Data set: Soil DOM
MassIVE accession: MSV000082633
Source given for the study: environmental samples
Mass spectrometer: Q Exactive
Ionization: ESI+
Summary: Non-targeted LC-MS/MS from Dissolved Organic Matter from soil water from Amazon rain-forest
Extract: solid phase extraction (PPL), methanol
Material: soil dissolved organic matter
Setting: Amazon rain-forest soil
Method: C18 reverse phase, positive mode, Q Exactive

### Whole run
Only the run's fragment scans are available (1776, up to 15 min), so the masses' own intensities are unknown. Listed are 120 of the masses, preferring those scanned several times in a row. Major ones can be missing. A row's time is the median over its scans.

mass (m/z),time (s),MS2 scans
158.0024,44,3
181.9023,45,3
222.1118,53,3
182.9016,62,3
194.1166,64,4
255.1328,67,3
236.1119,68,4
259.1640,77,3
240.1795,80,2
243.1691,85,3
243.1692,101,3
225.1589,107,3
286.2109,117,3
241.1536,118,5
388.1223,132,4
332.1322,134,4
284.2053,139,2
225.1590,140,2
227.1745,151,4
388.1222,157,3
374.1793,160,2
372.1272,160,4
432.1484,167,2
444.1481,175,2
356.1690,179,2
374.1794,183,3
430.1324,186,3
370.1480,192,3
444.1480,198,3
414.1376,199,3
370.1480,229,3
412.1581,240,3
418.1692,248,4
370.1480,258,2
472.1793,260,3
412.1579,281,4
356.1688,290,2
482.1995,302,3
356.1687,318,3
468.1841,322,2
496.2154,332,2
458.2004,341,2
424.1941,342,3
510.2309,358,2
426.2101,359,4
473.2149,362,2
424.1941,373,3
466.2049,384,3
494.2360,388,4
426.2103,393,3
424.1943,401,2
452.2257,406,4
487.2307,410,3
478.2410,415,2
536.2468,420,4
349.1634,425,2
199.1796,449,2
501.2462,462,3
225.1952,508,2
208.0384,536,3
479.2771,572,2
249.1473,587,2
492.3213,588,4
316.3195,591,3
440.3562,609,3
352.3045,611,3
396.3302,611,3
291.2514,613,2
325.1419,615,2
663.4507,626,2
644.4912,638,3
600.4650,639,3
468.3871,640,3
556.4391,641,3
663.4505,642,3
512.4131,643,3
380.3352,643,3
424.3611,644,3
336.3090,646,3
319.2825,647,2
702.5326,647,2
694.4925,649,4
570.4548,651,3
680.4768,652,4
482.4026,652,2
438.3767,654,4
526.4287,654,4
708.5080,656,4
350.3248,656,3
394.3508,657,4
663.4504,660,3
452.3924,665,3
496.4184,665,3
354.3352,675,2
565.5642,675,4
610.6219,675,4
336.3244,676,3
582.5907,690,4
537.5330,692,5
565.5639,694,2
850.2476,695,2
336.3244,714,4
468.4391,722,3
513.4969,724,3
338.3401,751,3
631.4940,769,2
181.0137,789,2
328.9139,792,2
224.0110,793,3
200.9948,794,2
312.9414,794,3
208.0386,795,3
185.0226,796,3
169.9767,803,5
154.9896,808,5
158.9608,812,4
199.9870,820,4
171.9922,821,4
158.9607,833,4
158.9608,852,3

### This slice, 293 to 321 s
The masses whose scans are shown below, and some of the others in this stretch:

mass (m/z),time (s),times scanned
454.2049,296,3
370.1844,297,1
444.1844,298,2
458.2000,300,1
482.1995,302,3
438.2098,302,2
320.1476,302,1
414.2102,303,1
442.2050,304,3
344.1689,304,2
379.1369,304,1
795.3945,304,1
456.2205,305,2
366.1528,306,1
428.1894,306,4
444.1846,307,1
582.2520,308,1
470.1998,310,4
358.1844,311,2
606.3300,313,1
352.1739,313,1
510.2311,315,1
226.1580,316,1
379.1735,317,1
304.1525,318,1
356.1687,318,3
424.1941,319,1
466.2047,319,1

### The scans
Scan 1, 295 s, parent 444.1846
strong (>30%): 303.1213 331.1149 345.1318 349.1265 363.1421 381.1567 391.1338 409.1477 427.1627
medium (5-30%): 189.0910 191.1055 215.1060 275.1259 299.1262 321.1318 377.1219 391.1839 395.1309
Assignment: Ion C20H30NO10+, likely [M+NH4]+ of C20H26O10; structure open. A better scan would help confirm this.
Annotated peaks:
- 189.0910 C12H13O2+
- 191.1055 C12H15O2+
- 215.1060 C14H15O2+
- 275.1259 C16H19O4+
- 299.1262 C18H19O4+
- 303.1213 C17H19O5+
- 321.1318 C17H21O6+
- 331.1149 C18H19O6+
- 345.1318 C19H21O6+
- 349.1265 C18H21O7+
- 363.1421 C19H23O7+
- 377.1219 C19H21O8+
- 395.1309 C19H23O9+
- 409.1477 C20H25O9+ (loss of H2O + NH3)

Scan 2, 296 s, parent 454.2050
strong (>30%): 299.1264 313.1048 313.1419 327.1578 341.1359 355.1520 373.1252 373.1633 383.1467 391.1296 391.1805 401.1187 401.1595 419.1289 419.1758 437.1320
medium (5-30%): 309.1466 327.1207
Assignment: The ion is C22H32NO9+.
Annotated peaks:
- 309.1466 C20H21O3+
- 313.1419 C19H21O4+
- 327.1207 C19H19O5+
- 327.1578 C20H23O4+
- 341.1359 C20H21O5+
- 355.1520 C21H23O5+
- 373.1252 C20H21O7+
- 373.1633 C21H25O6+
- 383.1467 C22H23O6+
- 391.1805 C17H29NO9+•
- 401.1595 C22H25O7+ (loss of 2 H2O + NH3)

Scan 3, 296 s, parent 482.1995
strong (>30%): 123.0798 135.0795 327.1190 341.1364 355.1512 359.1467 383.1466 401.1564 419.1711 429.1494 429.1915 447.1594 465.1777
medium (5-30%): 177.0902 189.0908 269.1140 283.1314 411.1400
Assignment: Ion C23H32NO10+, likely [M+NH4]+ of C23H28O10; structure open. A better scan would help confirm this.
Annotated peaks:
- 123.0798 C8H11O+
- 135.0795 C9H11O+
- 177.0902 C11H13O2+
- 189.0908 C12H13O2+
- 283.1314 C18H19O3+
- 341.1364 C20H21O5+
- 355.1512 C21H23O5+
- 359.1467 C20H23O6+
- 383.1466 C22H23O6+
- 401.1564 C22H25O7+

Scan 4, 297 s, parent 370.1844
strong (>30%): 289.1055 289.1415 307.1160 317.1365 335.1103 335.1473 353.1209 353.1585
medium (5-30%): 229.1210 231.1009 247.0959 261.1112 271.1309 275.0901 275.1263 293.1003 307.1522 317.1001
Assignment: Ion C18H28NO7+, likely [M+NH4]+ of C18H24O7; structure open.
Annotated peaks:
- 229.1210 C15H17O2+
- 261.1112 C15H17O4+
- 271.1309 C17H19O3+
- 275.0901 C15H15O5+
- 275.1263 C16H19O4+
- 289.1055 C16H17O5+
- 289.1415 C17H21O4+
- 293.1003 C15H17O6+
- 307.1160 C16H19O6+
- 307.1522 C17H23O5+ (loss of CH5NO2)
- 317.1365 C18H21O5+ (loss of 2 H2O + NH3)
- 335.1473 C18H23O6+ (loss of H2O + NH3)
- 353.1585 C18H25O7+ (loss of NH3)

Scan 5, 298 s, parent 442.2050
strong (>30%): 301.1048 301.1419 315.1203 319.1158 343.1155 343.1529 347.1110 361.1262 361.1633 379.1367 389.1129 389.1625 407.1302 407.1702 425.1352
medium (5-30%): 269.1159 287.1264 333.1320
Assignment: Ion C21H32NO9+, likely [M+NH4]+ of C21H28O9; structure open.
Annotated peaks:
- 301.1419 C18H21O4+
- 315.1203 C18H19O5+
- 333.1320 C18H21O6+
- 343.1155 C19H19O6+
- 343.1529 C20H23O5+
- 347.1110 C18H19O7+
- 361.1262 C19H21O7+
- 361.1633 C20H25O6+
- 379.1367 C19H23O8+
- 407.1702 C21H27O8+ (loss of H2O + NH3)

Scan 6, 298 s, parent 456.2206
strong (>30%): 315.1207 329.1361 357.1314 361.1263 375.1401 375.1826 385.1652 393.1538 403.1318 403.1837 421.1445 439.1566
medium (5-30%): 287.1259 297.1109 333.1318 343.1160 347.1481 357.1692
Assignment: Reads as calcium adduct ion (CaC16H38N3O9+).

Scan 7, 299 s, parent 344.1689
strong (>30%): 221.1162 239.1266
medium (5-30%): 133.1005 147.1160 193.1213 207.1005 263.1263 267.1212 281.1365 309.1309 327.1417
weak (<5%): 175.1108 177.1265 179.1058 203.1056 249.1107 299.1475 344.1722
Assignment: Ion C16H26NO7+, likely [M+NH4]+ of C16H22O7; structure open.
Structure candidates for C16H22O7 [M+NH4]+, most likely first:
- CC1CCC2C(CC(=O)O)C(=O)OC3OC4(C)CCC1C32OO4 6%
- COC(=O)C(C)(CCC1(C)CCC(=O)O1)C1C(=O)OC(=O)C1C 4%
- something else 90%
Annotated peaks:
- 133.1005 C10H13+
- 147.1160 C11H15+
- 175.1108 C12H15O+
- 177.1265 C12H17O+
- 179.1058 C11H15O2+
- 193.1213 C12H17O2+
- 207.1005 C12H15O3+
- 221.1162 C13H17O3+
- 239.1266 C13H19O4+
- 249.1107 C14H17O4+
- 263.1263 C15H19O4+
- 267.1212 C14H19O5+ (loss of C2H7NO2)
- 281.1365 C15H21O5+ (loss of CH5NO2)
- 309.1309 C16H21O6+ (loss of H2O + NH3)
- 327.1417 C16H23O7+ (loss of NH3)
- 344.1722 precursor

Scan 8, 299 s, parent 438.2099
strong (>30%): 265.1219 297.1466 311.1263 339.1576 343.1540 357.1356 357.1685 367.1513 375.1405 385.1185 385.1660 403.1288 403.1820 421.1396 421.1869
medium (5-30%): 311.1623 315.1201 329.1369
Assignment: Ion C22H32NO8+, likely [M+NH4]+ of C22H28O8; structure open.
Annotated peaks:
- 297.1466 C19H21O3+
- 311.1263 C19H19O4+
- 311.1623 C20H23O3+
- 329.1369 C19H21O5+
- 339.1576 C21H23O4+
- 343.1540 C20H23O5+
- 357.1685 C21H25O5+
- 367.1513 C22H23O5+

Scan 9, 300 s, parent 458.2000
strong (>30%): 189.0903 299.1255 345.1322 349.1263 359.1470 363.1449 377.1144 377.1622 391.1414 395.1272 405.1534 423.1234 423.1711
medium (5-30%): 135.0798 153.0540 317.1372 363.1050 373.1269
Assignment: Ion C21H32NO10+, likely [M+NH4]+ of C21H28O10; structure open.
Annotated peaks:
- 135.0798 C9H11O+
- 153.0540 C8H9O3+
- 189.0903 C12H13O2+
- 299.1255 C18H19O4+
- 317.1372 C18H21O5+
- 345.1322 C19H21O6+
- 349.1263 C18H21O7+
- 359.1470 C20H23O6+
- 363.1050 C18H19O8+
- 373.1269 C20H21O7+
- 405.1534 C21H25O8+ (loss of 2 H2O + NH3)

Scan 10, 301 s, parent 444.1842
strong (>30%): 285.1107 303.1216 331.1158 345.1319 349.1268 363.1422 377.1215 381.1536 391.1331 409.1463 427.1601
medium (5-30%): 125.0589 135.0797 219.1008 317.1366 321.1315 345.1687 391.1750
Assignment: Ion C20H30NO10+, likely [M+NH4]+ of C20H26O10; structure open.
Annotated peaks:
- 125.0589 C7H9O2+
- 135.0797 C9H11O+
- 219.1008 C13H15O3+
- 285.1107 C17H17O4+
- 303.1216 C17H19O5+
- 317.1366 C18H21O5+
- 321.1315 C17H21O6+
- 331.1158 C18H19O6+
- 345.1319 C19H21O6+
- 349.1268 C18H21O7+
- 363.1422 C19H23O7+
- 377.1215 C19H21O8+
- 381.1536 C19H25O8+ (loss of CH5NO2)
- 409.1463 C20H25O9+ (loss of H2O + NH3)

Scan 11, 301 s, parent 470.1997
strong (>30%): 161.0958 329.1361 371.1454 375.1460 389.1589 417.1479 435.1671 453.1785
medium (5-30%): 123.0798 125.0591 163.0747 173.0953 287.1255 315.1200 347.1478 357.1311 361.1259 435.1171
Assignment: Ion C22H32NO10+, likely [M+NH4]+ of C22H28O10; structure open.
Annotated peaks:
- 123.0798 C8H11O+
- 125.0591 C7H9O2+
- 161.0958 C11H13O+
- 163.0747 C10H11O2+
- 173.0953 C12H13O+
- 287.1255 C17H19O4+
- 329.1361 C19H21O5+
- 347.1478 C19H23O6+
- 357.1311 C20H21O6+
- 361.1259 C19H21O7+
- 389.1589 C21H25O7+

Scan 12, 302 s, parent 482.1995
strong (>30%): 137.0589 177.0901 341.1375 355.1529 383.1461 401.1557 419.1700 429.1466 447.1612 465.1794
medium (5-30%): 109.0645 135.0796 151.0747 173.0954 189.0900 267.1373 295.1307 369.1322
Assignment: Ion C23H32NO10+, likely [M+NH4]+ of C23H28O10; structure open.
Annotated peaks:
- 109.0645 C7H9O+
- 135.0796 C9H11O+
- 137.0589 C8H9O2+
- 151.0747 C9H11O2+
- 173.0954 C12H13O+
- 177.0901 C11H13O2+
- 189.0900 C12H13O2+
- 267.1373 C18H19O2+
- 341.1375 C20H21O5+
- 355.1529 C21H23O5+
- 369.1322 C21H21O6+
- 383.1461 C22H23O6+
- 419.1700 C22H27O8+ (loss of CH5NO2)
- 447.1612 C23H27O9+ (loss of H2O + NH3)

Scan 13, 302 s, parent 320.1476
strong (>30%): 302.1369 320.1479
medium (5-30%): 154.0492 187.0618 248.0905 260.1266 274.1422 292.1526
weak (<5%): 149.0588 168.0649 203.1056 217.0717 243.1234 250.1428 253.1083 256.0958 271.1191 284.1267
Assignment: Ion C17H22NO5+, likely [M+H]+ of C17H21NO5; structure open.
Annotated peaks:
- 149.0588 C9H9O2+
- 154.0492 C7H8NO3+
- 168.0649 C8H10NO3+
- 187.0618 C11H9NO2+•
- 203.1056 C13H15O2+
- 248.0905 C13H14NO4+ (loss of C4H8O)
- 250.1428 C14H20NO3+ (loss of C3H2O2)
- 253.1083 C16H15NO2+•
- 256.0958 C15H14NO3+
- 260.1266 C15H18NO3+ (loss of C2H4O2)
- 271.1191 C16H17NO3+•
- 274.1422 C16H20NO3+ (loss of CH2O2)
- 284.1267 C17H18NO3+ (loss of 2 H2O)
- 292.1526 C16H22NO4+ (loss of CO)
- 302.1369 C17H20NO4+ (loss of H2O)
- 320.1479 precursor

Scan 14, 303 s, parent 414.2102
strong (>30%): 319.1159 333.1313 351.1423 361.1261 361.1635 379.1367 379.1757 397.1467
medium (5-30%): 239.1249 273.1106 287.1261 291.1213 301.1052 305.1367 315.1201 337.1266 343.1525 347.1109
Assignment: Ion C20H32NO8+, likely [M+NH4]+ of C20H28O8; structure open.
Annotated peaks:
- 287.1261 C17H19O4+
- 301.1052 C17H17O5+
- 305.1367 C17H21O5+
- 315.1201 C18H19O5+
- 319.1159 C17H19O6+
- 333.1313 C18H21O6+
- 337.1266 C17H21O7+
- 343.1525 C20H23O5+
- 351.1423 C18H23O7+
- 361.1635 C20H25O6+ (loss of 2 H2O + NH3)

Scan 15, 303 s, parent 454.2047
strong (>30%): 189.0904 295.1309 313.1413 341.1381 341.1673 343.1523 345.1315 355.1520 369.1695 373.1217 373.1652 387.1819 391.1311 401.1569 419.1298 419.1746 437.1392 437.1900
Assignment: The ion is C22H32NO9+.
Annotated peaks:
- 189.0904 C12H13O2+
- 295.1309 C19H19O3+
- 313.1413 C19H21O4+
- 341.1381 C20H21O5+
- 343.1523 C20H23O5+
- 345.1315 C19H21O6+
- 355.1520 C21H23O5+
- 401.1569 C22H25O7+ (loss of 2 H2O + NH3)

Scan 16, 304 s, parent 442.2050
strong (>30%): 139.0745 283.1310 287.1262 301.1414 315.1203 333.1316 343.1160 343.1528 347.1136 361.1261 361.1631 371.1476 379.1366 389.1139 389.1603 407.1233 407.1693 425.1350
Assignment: Ion C21H32NO9+, likely [M+NH4]+ of C21H28O9; structure open.
Annotated peaks:
- 139.0745 C8H11O2+
- 283.1310 C18H19O3+
- 301.1414 C18H21O4+
- 315.1203 C18H19O5+
- 333.1316 C18H21O6+
- 343.1160 C19H19O6+
- 343.1528 C20H23O5+
- 361.1261 C19H21O7+
- 361.1631 C20H25O6+
- 371.1476 C21H23O6+
- 379.1366 C19H23O8+
- 407.1693 C21H27O8+ (loss of H2O + NH3)

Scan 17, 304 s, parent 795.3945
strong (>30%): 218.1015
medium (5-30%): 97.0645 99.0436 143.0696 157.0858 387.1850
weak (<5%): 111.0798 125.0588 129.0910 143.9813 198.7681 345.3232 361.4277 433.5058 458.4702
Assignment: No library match. No formula scored well. Low-mass fragments fit 157.0858 C8H13O3+, 143.0696 C7H11O3+, 99.0436 C5H7O2+, 97.0645 C6H9O+.

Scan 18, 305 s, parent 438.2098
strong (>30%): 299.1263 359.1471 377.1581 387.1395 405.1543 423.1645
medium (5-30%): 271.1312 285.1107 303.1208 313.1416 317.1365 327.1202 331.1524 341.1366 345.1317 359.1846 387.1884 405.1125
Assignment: The ion is C22H32NO8+.
Annotated peaks:
- 271.1312 C17H19O3+
- 303.1208 C17H19O5+
- 313.1416 C19H21O4+
- 317.1365 C18H21O5+
- 327.1202 C19H19O5+
- 331.1524 C19H23O5+
- 341.1366 C20H21O5+
- 345.1317 C19H21O6+
- 359.1471 C20H23O6+
- 359.1846 C21H27O5+ (loss of CH5NO3)
- 377.1581 C20H25O7+ (loss of C2H7NO)
- 387.1884 C18H29NO8+•

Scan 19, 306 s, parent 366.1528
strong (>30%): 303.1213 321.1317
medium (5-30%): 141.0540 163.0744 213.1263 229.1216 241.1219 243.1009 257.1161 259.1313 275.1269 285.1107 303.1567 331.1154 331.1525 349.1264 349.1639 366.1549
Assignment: Ion C18H24NO7+, likely [M+NH4]+ of C18H20O7; structure open.
Annotated peaks:
- 141.0540 C7H9O3+
- 163.0744 C10H11O2+
- 213.1263 C15H17O+
- 229.1216 C15H17O2+
- 241.1219 C16H17O2+
- 243.1009 C15H15O3+
- 257.1161 C16H17O3+
- 259.1313 C16H19O3+
- 275.1269 C16H19O4+ (loss of C2H5NO3)
- 285.1107 C17H17O4+
- 303.1213 C17H19O5+ (loss of CH5NO2)
- 321.1317 C17H21O6+ (loss of CH3NO)
- 331.1154 C18H19O6+ (loss of H2O + NH3)
- 349.1264 C18H21O7+ (loss of NH3)
- 366.1549 precursor

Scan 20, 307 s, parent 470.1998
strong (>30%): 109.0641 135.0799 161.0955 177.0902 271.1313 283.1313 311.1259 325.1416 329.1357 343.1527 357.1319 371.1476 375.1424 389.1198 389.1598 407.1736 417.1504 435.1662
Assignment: Ion C22H32NO10+, likely [M+NH4]+ of C22H28O10; structure open.
Annotated peaks:
- 109.0641 C7H9O+
- 135.0799 C9H11O+
- 161.0955 C11H13O+
- 177.0902 C11H13O2+
- 271.1313 C17H19O3+
- 311.1259 C19H19O4+
- 325.1416 C20H21O4+
- 329.1357 C19H21O5+
- 343.1527 C20H23O5+
- 357.1319 C20H21O6+
- 371.1476 C21H23O6+
- 375.1424 C20H23O7+
- 389.1198 C20H21O8+

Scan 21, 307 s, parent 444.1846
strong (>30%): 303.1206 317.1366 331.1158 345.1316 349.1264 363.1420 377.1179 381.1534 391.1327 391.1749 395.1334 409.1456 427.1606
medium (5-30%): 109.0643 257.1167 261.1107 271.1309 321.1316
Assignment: Ion C20H30NO10+, likely [M+NH4]+ of C20H26O10; structure open.
Annotated peaks:
- 109.0643 C7H9O+
- 261.1107 C15H17O4+
- 271.1309 C17H19O3+
- 303.1206 C17H19O5+
- 317.1366 C18H21O5+
- 321.1316 C17H21O6+
- 331.1158 C18H19O6+
- 345.1316 C19H21O6+
- 349.1264 C18H21O7+
- 363.1420 C19H23O7+
- 381.1534 C19H25O8+ (loss of CH5NO2)
- 395.1334 C19H23O9+

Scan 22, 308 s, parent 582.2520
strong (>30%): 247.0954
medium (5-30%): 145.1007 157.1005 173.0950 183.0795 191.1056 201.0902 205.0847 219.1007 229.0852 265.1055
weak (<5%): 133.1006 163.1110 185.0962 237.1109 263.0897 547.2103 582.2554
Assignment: Ion C28H40NO12+, likely [M+NH4]+ of C28H36O12; structure open.
Structure candidates for C28H36O12 [M+NH4]+, most likely first:
- COc1cc(C2OCC3C(c4cc(CO)c(OC5OC(CO)C(O)C(O)C5O)c(OC)c4)OCC23)cc(C)c1O 13%
- COc1ccc(C(c2ccc(OC)c(OC)c2)C2COC(=O)C2COC2OC(CO)C(O)C(O)C2O)cc1OC 11%
- something else 76%
Annotated peaks:
- 145.1007 C11H13+
- 157.1005 C12H13+
- 173.0950 C12H13O+
- 183.0795 C13H11O+
- 191.1056 C12H15O2+
- 201.0902 C13H13O2+
- 205.0847 C12H13O3+
- 219.1007 C13H15O3+
- 229.0852 C14H13O3+
- 247.0954 C14H15O4+
- 263.0897 C14H15O5+
- 265.1055 C14H17O5+
- 582.2554 precursor

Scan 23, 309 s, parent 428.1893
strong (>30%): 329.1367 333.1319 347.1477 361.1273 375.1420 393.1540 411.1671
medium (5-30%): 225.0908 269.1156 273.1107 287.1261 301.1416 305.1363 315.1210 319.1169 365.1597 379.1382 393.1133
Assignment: Ion C20H30NO9+, likely [M+NH4]+ of C20H26O9; structure open.
Annotated peaks:
- 225.0908 C15H13O2+
- 269.1156 C17H17O3+
- 287.1261 C17H19O4+
- 301.1416 C18H21O4+
- 305.1363 C17H21O5+
- 315.1210 C18H19O5+
- 319.1169 C17H19O6+
- 329.1367 C19H21O5+
- 333.1319 C18H21O6+
- 347.1477 C19H23O6+
- 361.1273 C19H21O7+
- 375.1420 C20H23O7+ (loss of 2 H2O + NH3)
- 379.1382 C19H23O8+
- 393.1540 C20H25O8+ (loss of H2O + NH3)

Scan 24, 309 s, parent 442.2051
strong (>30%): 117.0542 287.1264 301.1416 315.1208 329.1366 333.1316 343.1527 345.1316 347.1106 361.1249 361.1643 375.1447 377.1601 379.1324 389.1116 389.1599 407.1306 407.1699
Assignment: The ion is C21H32NO9+.
Annotated peaks:
- 117.0542 C5H9O3+
- 301.1416 C18H21O4+
- 315.1208 C18H19O5+
- 329.1366 C19H21O5+
- 333.1316 C18H21O6+
- 343.1527 C20H23O5+
- 345.1316 C19H21O6+
- 347.1106 C18H19O7+
- 361.1643 C20H25O6+
- 407.1699 C21H27O8+ (loss of H2O + NH3)

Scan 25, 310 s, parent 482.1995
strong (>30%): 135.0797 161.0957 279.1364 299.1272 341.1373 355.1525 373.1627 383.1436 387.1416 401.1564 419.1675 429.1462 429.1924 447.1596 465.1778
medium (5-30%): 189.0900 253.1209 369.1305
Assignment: Ion C23H32NO10+, likely [M+NH4]+ of C23H28O10; structure open. A better scan would help confirm this.
Annotated peaks:
- 135.0797 C9H11O+
- 161.0957 C11H13O+
- 189.0900 C12H13O2+
- 253.1209 C17H17O2+
- 299.1272 C18H19O4+
- 341.1373 C20H21O5+
- 355.1525 C21H23O5+
- 369.1305 C21H21O6+
- 373.1627 C21H25O6+
- 387.1416 C21H23O7+
- 401.1564 C22H25O7+
- 419.1675 C22H27O8+ (loss of CH5NO2)

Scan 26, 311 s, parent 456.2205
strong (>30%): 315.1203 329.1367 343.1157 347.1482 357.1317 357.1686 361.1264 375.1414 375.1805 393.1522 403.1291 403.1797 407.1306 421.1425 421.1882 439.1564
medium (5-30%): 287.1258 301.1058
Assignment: Ion C22H34NO9+, likely [M+NH4]+ of C22H30O9; structure open.
Annotated peaks:
- 329.1367 C19H21O5+
- 343.1157 C19H19O6+
- 347.1482 C19H23O6+
- 357.1317 C20H21O6+
- 357.1686 C21H25O5+
- 361.1264 C19H21O7+
- 375.1414 C20H23O7+
- 393.1522 C20H25O8+

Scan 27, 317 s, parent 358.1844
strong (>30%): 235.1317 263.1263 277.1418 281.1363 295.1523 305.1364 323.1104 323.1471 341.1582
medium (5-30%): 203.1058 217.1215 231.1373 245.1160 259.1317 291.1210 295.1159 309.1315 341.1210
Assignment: Ion C17H28NO7+, likely [M+NH4]+ of C17H24O7; structure open.
Structure candidates for C17H24O7 [M+NH4]+, most likely first:
- COC(=O)CC1C(=O)OC2OC3(C)CCC4C(C)CCC1C24OO3 14%
- something else 86%
Annotated peaks:
- 217.1215 C14H17O2+
- 231.1373 C15H19O2+
- 235.1317 C14H19O3+
- 245.1160 C15H17O3+
- 259.1317 C16H19O3+
- 263.1263 C15H19O4+
- 277.1418 C16H21O4+
- 281.1363 C15H21O5+ (loss of C2H7NO2)
- 291.1210 C16H19O5+
- 295.1159 C15H19O6+
- 295.1523 C16H23O5+ (loss of CH5NO2)
- 305.1364 C17H21O5+ (loss of 2 H2O + NH3)
- 309.1315 C16H21O6+
- 323.1471 C17H23O6+ (loss of H2O + NH3)
- 341.1582 C17H25O7+ (loss of NH3)

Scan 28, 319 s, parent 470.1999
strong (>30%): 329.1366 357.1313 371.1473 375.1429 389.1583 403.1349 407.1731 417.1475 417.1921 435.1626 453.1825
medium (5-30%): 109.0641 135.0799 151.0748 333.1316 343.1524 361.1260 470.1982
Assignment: Ion C22H32NO10+, likely [M+NH4]+ of C22H28O10; structure open.
Annotated peaks:
- 109.0641 C7H9O+
- 135.0799 C9H11O+
- 151.0748 C9H11O2+
- 329.1366 C19H21O5+
- 333.1316 C18H21O6+
- 343.1524 C20H23O5+
- 357.1313 C20H21O6+
- 361.1260 C19H21O7+
- 371.1473 C21H23O6+
- 375.1429 C20H23O7+
- 389.1583 C21H25O7+
- 435.1626 C22H27O9+ (loss of H2O + NH3)
- 470.1982 precursor

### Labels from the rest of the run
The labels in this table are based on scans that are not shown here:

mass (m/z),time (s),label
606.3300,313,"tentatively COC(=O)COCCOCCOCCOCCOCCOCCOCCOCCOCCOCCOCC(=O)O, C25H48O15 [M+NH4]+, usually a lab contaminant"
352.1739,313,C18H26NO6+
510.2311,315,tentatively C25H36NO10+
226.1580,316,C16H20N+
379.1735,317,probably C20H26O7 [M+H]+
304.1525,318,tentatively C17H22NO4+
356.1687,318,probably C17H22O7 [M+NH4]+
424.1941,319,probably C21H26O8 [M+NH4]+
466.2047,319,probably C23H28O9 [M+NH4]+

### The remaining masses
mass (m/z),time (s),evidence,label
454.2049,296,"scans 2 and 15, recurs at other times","C22H32NO9+ (perhaps background, or a peak's tail)"
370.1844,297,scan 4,probably C18H24O7 [M+NH4]+
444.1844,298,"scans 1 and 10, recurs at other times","probably C20H26O10 [M+NH4]+ (perhaps background, or a peak's tail)"
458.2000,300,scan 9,probably C21H28O10 [M+NH4]+
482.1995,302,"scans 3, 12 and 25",probably C23H28O10 [M+NH4]+
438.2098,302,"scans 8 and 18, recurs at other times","probably C22H28O8 [M+NH4]+ (perhaps background, or a peak's tail)"
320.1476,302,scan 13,probably C17H21NO5 [M+H]+
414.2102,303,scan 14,probably C20H28O8 [M+NH4]+
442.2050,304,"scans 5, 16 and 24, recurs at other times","probably C21H28O9 [M+NH4]+ (perhaps background, or a peak's tail)"
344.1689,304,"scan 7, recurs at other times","probably C16H22O7 [M+NH4]+ (perhaps background, or a peak's tail)"
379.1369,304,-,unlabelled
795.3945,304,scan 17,unlabelled
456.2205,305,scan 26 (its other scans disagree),probably C22H30O9 [M+NH4]+
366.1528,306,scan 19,probably C18H20O7 [M+NH4]+
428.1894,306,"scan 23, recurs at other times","probably C20H26O9 [M+NH4]+ (perhaps background, or a peak's tail)"
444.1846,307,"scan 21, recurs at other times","probably C20H26O10 [M+NH4]+ (perhaps background, or a peak's tail)"
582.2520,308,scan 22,probably C28H36O12 [M+NH4]+
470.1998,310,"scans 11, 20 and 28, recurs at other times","probably C22H28O10 [M+NH4]+ (perhaps background, or a peak's tail)"
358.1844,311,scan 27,probably C17H24O7 [M+NH4]+